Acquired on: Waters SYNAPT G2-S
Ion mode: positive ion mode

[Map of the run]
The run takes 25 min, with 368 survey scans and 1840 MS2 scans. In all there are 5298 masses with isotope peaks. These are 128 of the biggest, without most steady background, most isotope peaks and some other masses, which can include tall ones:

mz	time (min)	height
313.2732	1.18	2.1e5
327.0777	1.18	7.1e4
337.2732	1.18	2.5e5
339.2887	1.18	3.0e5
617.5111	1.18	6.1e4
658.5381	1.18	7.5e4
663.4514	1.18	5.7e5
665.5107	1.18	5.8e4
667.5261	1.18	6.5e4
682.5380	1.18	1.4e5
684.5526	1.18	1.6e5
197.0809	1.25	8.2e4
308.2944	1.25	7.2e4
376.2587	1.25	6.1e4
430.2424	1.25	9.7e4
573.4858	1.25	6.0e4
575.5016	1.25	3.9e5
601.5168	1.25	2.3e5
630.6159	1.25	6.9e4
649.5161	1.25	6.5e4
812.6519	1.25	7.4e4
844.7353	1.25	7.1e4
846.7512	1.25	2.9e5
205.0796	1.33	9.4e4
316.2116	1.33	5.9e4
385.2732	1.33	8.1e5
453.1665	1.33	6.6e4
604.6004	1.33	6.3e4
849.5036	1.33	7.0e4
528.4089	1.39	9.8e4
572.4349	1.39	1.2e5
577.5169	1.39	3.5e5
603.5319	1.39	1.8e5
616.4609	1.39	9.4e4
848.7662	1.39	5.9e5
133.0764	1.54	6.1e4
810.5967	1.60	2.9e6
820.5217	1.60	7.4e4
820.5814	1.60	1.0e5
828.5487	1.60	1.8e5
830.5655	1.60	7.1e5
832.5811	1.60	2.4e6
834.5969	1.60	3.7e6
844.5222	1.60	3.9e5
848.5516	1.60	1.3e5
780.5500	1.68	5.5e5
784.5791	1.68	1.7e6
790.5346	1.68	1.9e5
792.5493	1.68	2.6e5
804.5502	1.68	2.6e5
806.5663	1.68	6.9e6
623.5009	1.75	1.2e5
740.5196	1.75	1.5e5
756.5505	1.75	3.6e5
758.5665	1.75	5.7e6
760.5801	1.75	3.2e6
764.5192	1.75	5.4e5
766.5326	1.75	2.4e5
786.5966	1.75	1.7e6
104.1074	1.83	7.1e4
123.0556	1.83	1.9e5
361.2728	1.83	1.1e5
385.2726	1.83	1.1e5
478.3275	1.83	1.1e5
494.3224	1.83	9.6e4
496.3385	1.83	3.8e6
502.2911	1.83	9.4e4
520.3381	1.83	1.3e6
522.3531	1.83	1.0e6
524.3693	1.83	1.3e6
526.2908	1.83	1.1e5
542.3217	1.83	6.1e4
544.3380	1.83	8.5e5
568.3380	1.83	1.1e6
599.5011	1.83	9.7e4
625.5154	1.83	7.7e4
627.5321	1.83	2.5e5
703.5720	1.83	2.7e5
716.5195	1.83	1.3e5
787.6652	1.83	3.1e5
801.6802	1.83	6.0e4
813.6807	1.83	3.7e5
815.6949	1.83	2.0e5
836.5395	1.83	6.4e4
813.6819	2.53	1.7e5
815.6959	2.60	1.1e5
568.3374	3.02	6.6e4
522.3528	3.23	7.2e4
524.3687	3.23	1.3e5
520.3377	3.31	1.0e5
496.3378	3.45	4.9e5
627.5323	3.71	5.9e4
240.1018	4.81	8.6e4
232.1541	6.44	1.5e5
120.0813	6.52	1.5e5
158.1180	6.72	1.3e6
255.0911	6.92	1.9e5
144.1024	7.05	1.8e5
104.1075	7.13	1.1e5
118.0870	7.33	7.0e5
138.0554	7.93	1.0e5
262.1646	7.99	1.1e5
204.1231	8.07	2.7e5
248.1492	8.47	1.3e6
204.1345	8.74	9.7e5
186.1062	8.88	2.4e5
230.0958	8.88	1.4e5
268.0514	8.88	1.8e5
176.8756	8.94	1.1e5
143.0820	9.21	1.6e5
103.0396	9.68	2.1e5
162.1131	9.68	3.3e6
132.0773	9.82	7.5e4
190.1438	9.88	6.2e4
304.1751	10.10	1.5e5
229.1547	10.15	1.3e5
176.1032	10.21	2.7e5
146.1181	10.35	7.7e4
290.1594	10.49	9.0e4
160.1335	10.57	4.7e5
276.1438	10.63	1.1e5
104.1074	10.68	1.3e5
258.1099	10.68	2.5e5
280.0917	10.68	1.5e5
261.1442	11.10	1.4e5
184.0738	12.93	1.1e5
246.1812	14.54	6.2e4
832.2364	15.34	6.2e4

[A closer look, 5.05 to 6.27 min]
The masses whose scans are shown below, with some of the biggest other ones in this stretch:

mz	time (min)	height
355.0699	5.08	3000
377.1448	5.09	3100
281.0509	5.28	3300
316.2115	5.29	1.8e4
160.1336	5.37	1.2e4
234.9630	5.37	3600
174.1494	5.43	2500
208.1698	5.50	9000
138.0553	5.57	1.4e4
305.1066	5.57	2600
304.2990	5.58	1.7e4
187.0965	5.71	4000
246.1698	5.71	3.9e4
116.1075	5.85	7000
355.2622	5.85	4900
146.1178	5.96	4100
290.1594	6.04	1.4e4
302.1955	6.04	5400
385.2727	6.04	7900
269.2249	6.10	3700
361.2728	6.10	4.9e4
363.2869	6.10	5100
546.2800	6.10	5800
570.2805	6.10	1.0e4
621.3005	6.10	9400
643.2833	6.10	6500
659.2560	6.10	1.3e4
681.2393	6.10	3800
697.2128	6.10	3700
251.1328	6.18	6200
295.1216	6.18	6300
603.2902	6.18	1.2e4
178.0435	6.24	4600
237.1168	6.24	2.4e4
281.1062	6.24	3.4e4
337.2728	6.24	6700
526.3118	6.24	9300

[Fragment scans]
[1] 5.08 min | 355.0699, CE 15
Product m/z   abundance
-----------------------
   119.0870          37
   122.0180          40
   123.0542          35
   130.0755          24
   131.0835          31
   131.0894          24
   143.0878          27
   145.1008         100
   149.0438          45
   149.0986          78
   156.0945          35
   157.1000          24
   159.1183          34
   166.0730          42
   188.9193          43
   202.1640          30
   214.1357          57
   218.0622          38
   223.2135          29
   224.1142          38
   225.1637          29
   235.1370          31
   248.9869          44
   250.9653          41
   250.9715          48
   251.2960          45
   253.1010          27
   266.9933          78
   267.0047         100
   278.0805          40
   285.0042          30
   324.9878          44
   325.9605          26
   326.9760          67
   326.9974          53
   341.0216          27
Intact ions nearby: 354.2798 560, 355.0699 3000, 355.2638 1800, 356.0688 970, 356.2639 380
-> Low-mass fragments fit 145.1008 C11H13+. The spectrum may be mixed.

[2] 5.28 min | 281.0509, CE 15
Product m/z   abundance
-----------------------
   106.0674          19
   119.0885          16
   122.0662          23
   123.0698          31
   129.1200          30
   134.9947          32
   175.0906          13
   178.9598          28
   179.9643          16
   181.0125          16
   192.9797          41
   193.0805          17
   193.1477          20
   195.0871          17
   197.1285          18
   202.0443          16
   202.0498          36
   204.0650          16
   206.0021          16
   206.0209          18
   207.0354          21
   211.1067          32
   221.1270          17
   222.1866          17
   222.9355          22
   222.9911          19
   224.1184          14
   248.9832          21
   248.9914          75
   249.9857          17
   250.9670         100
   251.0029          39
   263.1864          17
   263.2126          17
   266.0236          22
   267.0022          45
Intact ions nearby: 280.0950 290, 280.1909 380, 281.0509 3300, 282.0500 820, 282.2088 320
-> Losses from the precursor: C2H5NO2 to 206.0209, C6H10O4 to 134.9947.

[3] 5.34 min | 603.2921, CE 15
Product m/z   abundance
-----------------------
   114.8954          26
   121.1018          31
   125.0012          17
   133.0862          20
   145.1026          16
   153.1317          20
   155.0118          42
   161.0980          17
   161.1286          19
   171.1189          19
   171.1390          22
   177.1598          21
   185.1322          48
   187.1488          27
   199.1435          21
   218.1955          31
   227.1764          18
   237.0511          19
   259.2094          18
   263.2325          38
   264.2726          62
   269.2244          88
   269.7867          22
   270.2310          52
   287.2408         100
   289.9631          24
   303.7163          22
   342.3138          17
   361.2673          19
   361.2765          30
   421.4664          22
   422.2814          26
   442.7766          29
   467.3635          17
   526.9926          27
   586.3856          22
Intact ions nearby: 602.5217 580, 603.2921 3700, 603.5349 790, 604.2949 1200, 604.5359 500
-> Best ion formula, uncertain: C29H48O11P+. Some main peaks are unassigned, so the spectrum may be mixed.

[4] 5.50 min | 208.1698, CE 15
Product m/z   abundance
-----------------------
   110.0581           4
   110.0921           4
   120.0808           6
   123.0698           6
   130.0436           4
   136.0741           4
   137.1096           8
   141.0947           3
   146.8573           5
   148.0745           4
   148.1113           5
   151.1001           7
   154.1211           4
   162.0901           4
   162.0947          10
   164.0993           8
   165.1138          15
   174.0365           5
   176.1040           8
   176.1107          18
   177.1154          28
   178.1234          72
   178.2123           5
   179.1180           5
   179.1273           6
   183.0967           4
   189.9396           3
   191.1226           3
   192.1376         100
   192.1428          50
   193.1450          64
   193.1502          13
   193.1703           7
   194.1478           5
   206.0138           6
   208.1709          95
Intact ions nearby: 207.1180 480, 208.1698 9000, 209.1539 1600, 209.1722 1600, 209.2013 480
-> Best ion formula, uncertain: C13H22NO+.
Fragment ions: m/z 208.1709 C13H22NO+ precursor; m/z 193.1450 C12H19NO+•; m/z 192.1376 C12H18NO+; m/z 178.1234 C11H16NO+; m/z 148.1113 C10H14N+; m/z 120.0808 C8H10N+
Chance of each structure for C13H21NO [M+H]+: CC(C)(C)c1ccc(O)c(C(C)(C)C)n1 (in silico): 0.13; other: 0.87

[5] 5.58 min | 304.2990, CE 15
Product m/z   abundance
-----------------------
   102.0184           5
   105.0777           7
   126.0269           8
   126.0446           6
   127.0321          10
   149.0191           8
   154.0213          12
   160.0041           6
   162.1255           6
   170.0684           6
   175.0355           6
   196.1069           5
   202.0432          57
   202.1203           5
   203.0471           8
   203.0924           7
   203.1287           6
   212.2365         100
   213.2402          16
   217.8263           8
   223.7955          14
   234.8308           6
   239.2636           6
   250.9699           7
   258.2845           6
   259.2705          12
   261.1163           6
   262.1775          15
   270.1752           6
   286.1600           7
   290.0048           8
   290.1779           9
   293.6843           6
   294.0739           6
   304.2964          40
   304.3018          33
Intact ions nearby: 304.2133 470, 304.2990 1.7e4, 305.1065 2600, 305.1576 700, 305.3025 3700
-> Tentatively Benzododecinium, CCCCCCCCCCCC[N+](C)(C)Cc1ccccc1 or a related isomer (C21H38N, [M]+).

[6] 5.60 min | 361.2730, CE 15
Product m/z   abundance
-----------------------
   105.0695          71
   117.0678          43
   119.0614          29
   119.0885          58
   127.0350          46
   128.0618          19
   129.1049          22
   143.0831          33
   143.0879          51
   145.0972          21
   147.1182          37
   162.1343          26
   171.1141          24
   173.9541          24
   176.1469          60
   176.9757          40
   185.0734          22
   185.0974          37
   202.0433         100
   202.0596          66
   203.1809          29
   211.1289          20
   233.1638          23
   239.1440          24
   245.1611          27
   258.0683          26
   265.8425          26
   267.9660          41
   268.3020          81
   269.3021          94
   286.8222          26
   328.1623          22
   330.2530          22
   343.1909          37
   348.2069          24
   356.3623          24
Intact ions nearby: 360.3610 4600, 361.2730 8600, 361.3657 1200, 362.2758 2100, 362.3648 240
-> Best ion formula, uncertain: C23H37O3+. Some main peaks are unassigned, so the spectrum may be mixed.

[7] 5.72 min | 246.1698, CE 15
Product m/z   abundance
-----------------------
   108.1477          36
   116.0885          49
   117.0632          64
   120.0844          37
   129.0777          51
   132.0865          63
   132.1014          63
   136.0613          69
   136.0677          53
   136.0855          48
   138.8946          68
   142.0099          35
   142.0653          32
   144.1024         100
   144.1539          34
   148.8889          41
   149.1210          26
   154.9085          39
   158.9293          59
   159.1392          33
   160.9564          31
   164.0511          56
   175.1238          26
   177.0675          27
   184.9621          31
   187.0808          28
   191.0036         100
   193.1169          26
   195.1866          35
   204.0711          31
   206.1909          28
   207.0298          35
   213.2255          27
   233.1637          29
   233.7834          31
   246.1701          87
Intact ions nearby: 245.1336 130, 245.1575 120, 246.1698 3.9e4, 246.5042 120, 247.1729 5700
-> Best ion formula, uncertain: C12H24NO4+. This scan alone may not settle the call. Some main peaks are unassigned, so the spectrum may be mixed.

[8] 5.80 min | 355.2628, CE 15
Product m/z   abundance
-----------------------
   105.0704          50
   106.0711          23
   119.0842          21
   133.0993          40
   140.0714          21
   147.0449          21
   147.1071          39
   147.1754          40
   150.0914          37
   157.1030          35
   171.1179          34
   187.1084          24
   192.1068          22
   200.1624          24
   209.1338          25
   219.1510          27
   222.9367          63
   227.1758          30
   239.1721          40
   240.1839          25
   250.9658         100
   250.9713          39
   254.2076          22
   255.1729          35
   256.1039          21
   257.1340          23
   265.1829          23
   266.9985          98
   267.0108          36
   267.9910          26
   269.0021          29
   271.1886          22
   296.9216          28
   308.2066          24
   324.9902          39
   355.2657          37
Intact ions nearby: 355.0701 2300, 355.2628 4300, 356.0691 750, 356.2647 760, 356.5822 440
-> Low-mass fragments fit 171.1179 C13H15+, 140.0714 C7H10NO2+, 105.0704 C8H9+. The spectrum may be mixed.

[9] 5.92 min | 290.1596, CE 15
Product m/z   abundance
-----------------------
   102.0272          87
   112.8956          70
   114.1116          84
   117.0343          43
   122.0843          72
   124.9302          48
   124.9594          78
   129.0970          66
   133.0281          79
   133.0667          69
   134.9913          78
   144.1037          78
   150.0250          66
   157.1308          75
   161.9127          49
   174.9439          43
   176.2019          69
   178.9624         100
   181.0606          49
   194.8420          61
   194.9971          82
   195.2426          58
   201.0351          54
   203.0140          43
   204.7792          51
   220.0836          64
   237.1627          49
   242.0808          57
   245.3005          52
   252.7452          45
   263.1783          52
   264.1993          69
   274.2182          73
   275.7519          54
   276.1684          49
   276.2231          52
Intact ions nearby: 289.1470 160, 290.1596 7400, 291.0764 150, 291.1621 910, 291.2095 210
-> Ion formula C13H24NO6+; adduct and structure open. This scan alone may not settle the call. Some main peaks are unassigned, so the spectrum may be mixed.

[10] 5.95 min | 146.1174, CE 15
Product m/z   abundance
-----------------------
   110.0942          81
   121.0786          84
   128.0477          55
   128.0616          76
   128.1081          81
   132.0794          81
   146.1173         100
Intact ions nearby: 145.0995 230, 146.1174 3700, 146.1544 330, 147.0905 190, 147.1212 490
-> Best ion formula, uncertain: C7H16NO2+. Some main peaks are unassigned, so the spectrum may be mixed.

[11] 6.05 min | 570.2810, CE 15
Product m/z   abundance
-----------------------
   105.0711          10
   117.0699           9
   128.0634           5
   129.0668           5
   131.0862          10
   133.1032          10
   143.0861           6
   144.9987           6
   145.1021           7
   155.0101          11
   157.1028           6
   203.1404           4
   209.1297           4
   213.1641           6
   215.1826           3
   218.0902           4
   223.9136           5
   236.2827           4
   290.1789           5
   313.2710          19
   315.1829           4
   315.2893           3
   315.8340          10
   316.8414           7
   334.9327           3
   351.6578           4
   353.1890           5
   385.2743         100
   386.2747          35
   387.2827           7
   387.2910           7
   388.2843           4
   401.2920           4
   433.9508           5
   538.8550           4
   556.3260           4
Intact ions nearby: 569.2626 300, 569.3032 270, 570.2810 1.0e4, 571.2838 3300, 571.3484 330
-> Best ion formula, uncertain: C28H45NO9P+. Likely class: Glycerophospholipids.
Fragment ions: m/z 387.2910 C25H39O3+; m/z 353.1890 C19H30O4P+; m/z 213.1641 C16H21+; m/z 209.1297 C9H22O3P+; m/z 155.0101 C3H8O5P+; m/z 145.1021 C11H13+; m/z 143.0861 C11H11+; m/z 131.0862 C10H11+; m/z 117.0699 C9H9+; m/z 105.0711 C8H9+

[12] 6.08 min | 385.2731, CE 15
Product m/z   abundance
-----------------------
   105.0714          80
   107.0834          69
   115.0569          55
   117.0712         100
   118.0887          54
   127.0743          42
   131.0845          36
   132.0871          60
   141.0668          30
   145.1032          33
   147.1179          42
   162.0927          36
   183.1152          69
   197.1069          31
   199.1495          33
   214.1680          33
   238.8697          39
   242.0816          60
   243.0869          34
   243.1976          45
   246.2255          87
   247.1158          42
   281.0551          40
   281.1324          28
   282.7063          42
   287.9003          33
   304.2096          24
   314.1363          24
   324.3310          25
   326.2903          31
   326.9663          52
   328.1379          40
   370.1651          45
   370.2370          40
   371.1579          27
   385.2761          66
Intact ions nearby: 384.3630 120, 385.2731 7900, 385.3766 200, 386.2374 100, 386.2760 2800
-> Elutes with scan 11, which has this ion among its fragments, so it may be a piece broken off in the ion source. From this scan alone: Best ion formula, uncertain: C25H37O3+. Some main peaks are unassigned, so the spectrum may be mixed.

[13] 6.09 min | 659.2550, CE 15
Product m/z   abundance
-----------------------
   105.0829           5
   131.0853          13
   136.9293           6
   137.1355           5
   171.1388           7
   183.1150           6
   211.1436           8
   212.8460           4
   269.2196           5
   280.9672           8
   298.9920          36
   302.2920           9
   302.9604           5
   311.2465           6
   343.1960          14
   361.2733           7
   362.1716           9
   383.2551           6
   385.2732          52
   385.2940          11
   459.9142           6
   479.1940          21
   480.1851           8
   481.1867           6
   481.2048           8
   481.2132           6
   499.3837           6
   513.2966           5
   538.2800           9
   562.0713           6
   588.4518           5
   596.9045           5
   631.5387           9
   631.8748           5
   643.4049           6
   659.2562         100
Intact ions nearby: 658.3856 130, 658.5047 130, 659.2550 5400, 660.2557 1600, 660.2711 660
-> A weak lead: LPI 20:4, C29H49O12P, [M+K]+. Another ion of the same compound would help confirm this.
Fragment ions: m/z 659.2562 C29H49KO12P+ precursor; m/z 513.2966 C27H46O7P+; m/z 481.2132 C23H39KO6P+; m/z 480.1851 C26H34KO4P+•; m/z 479.1940 C23H37KO6P+; m/z 385.2940 C22H41O5+; m/z 361.2733 C23H37O3+; m/z 171.1388 C10H19O2+; m/z 131.0853 C10H11+

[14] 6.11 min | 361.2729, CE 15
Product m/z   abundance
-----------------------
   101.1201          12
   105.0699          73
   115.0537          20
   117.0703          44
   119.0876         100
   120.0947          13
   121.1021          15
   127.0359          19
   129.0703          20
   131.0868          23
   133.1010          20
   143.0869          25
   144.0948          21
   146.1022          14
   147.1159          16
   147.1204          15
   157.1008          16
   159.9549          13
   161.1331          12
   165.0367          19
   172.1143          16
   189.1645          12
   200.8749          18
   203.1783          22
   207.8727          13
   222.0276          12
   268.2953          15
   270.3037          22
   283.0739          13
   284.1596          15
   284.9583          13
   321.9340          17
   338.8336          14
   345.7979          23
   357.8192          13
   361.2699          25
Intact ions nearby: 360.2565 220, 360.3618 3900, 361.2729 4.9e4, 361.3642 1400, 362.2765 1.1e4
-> Low-mass fragments fit 161.1331 C12H17+, 143.0869 C11H11+, 133.1010 C10H13+, 131.0868 C10H11+, 129.0703 C10H9+, 121.1021 C9H13+, 117.0703 C9H9+, 105.0699 C8H9+.

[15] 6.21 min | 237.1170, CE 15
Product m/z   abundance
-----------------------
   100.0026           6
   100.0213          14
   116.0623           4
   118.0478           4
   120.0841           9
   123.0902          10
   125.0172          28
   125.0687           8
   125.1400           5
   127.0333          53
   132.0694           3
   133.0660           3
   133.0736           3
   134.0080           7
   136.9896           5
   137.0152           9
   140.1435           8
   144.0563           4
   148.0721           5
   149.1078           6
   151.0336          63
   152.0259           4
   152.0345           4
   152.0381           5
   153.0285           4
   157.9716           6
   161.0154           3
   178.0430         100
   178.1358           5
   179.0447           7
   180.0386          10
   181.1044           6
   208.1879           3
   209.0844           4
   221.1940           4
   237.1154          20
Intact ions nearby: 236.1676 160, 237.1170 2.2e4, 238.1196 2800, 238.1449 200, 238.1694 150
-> Ranked ion formulas (unconfirmed): C11H17N4S+, score 0.17.

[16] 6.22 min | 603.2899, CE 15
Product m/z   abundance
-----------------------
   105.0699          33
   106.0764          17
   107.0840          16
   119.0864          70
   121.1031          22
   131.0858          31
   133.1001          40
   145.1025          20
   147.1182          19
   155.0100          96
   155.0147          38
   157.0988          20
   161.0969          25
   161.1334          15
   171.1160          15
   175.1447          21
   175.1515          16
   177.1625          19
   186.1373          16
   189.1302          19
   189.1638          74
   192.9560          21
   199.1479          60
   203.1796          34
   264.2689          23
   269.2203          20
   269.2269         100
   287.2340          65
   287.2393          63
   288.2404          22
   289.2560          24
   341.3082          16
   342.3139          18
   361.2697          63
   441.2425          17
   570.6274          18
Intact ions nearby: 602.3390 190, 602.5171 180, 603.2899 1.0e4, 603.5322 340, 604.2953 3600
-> Best ion formula, uncertain: C29H48O11P+. Another ion of the same compound would help confirm this.
Fragment ions: m/z 441.2425 C23H38O6P+; m/z 287.2393 C20H31O+; m/z 269.2269 C20H29+; m/z 203.1796 C15H23+; m/z 199.1479 C15H19+; m/z 189.1638 C14H21+; m/z 171.1160 C13H15+; m/z 161.1334 C12H17+; m/z 161.0969 C11H13O+; m/z 155.0100 C3H8O5P+; m/z 147.1182 C11H15+; m/z 145.1025 C11H13+; m/z 131.0858 C10H11+; m/z 119.0864 C9H11+; m/z 105.0699 C8H9+

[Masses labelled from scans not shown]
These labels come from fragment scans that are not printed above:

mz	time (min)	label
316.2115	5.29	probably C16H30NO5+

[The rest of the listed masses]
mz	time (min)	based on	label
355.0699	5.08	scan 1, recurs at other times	no label (perhaps background, or a peak's tail)
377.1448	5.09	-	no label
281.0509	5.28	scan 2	no label
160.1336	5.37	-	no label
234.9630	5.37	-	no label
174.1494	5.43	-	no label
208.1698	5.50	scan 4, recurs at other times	tentatively C13H22NO+ (perhaps background, or a peak's tail)
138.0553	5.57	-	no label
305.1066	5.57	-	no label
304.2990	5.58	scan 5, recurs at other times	tentatively Benzododecinium or an isomer, C21H38N [M]+, usually a lab contaminant (perhaps background, or a peak's tail)
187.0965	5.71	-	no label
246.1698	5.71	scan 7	tentatively C12H24NO4+ (the spectrum may be mixed)
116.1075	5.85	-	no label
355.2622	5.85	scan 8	no label
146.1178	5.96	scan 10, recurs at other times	tentatively C7H16NO2+ (the spectrum may be mixed) (perhaps background, or a peak's tail)
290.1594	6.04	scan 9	probably C13H24NO6+ (the spectrum may be mixed)
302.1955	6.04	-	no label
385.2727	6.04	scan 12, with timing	C25H37O3+, probably an in-source fragment of the molecule that gives 659.2560 (tentatively LPI 20:4)
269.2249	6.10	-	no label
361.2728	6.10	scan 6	tentatively C23H37O3+ (the spectrum may be mixed)
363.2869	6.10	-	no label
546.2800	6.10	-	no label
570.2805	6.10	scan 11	tentatively C28H45NO9P+
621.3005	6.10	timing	probably [M+H]+ of the molecule that gives 659.2560 (tentatively LPI 20:4)
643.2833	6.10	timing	probably [M+Na]+ of the molecule that gives 659.2560 (tentatively LPI 20:4)
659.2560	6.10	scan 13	tentatively LPI 20:4, C29H49O12P [M+K]+
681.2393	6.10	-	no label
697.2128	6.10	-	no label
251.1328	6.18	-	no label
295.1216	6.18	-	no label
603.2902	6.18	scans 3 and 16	tentatively C29H48O11P+ (the spectrum may be mixed)
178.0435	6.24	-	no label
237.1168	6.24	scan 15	no label
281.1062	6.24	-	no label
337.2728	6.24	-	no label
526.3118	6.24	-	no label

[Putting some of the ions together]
- At 6.10 min, 4 masses probably come from one molecule, tentatively LPI 20:4 (C29H49O12P): 659.2560 [M+K]+, 621.3005 [M+H]+, 643.2833 [M+Na]+ and 385.2727 fragment.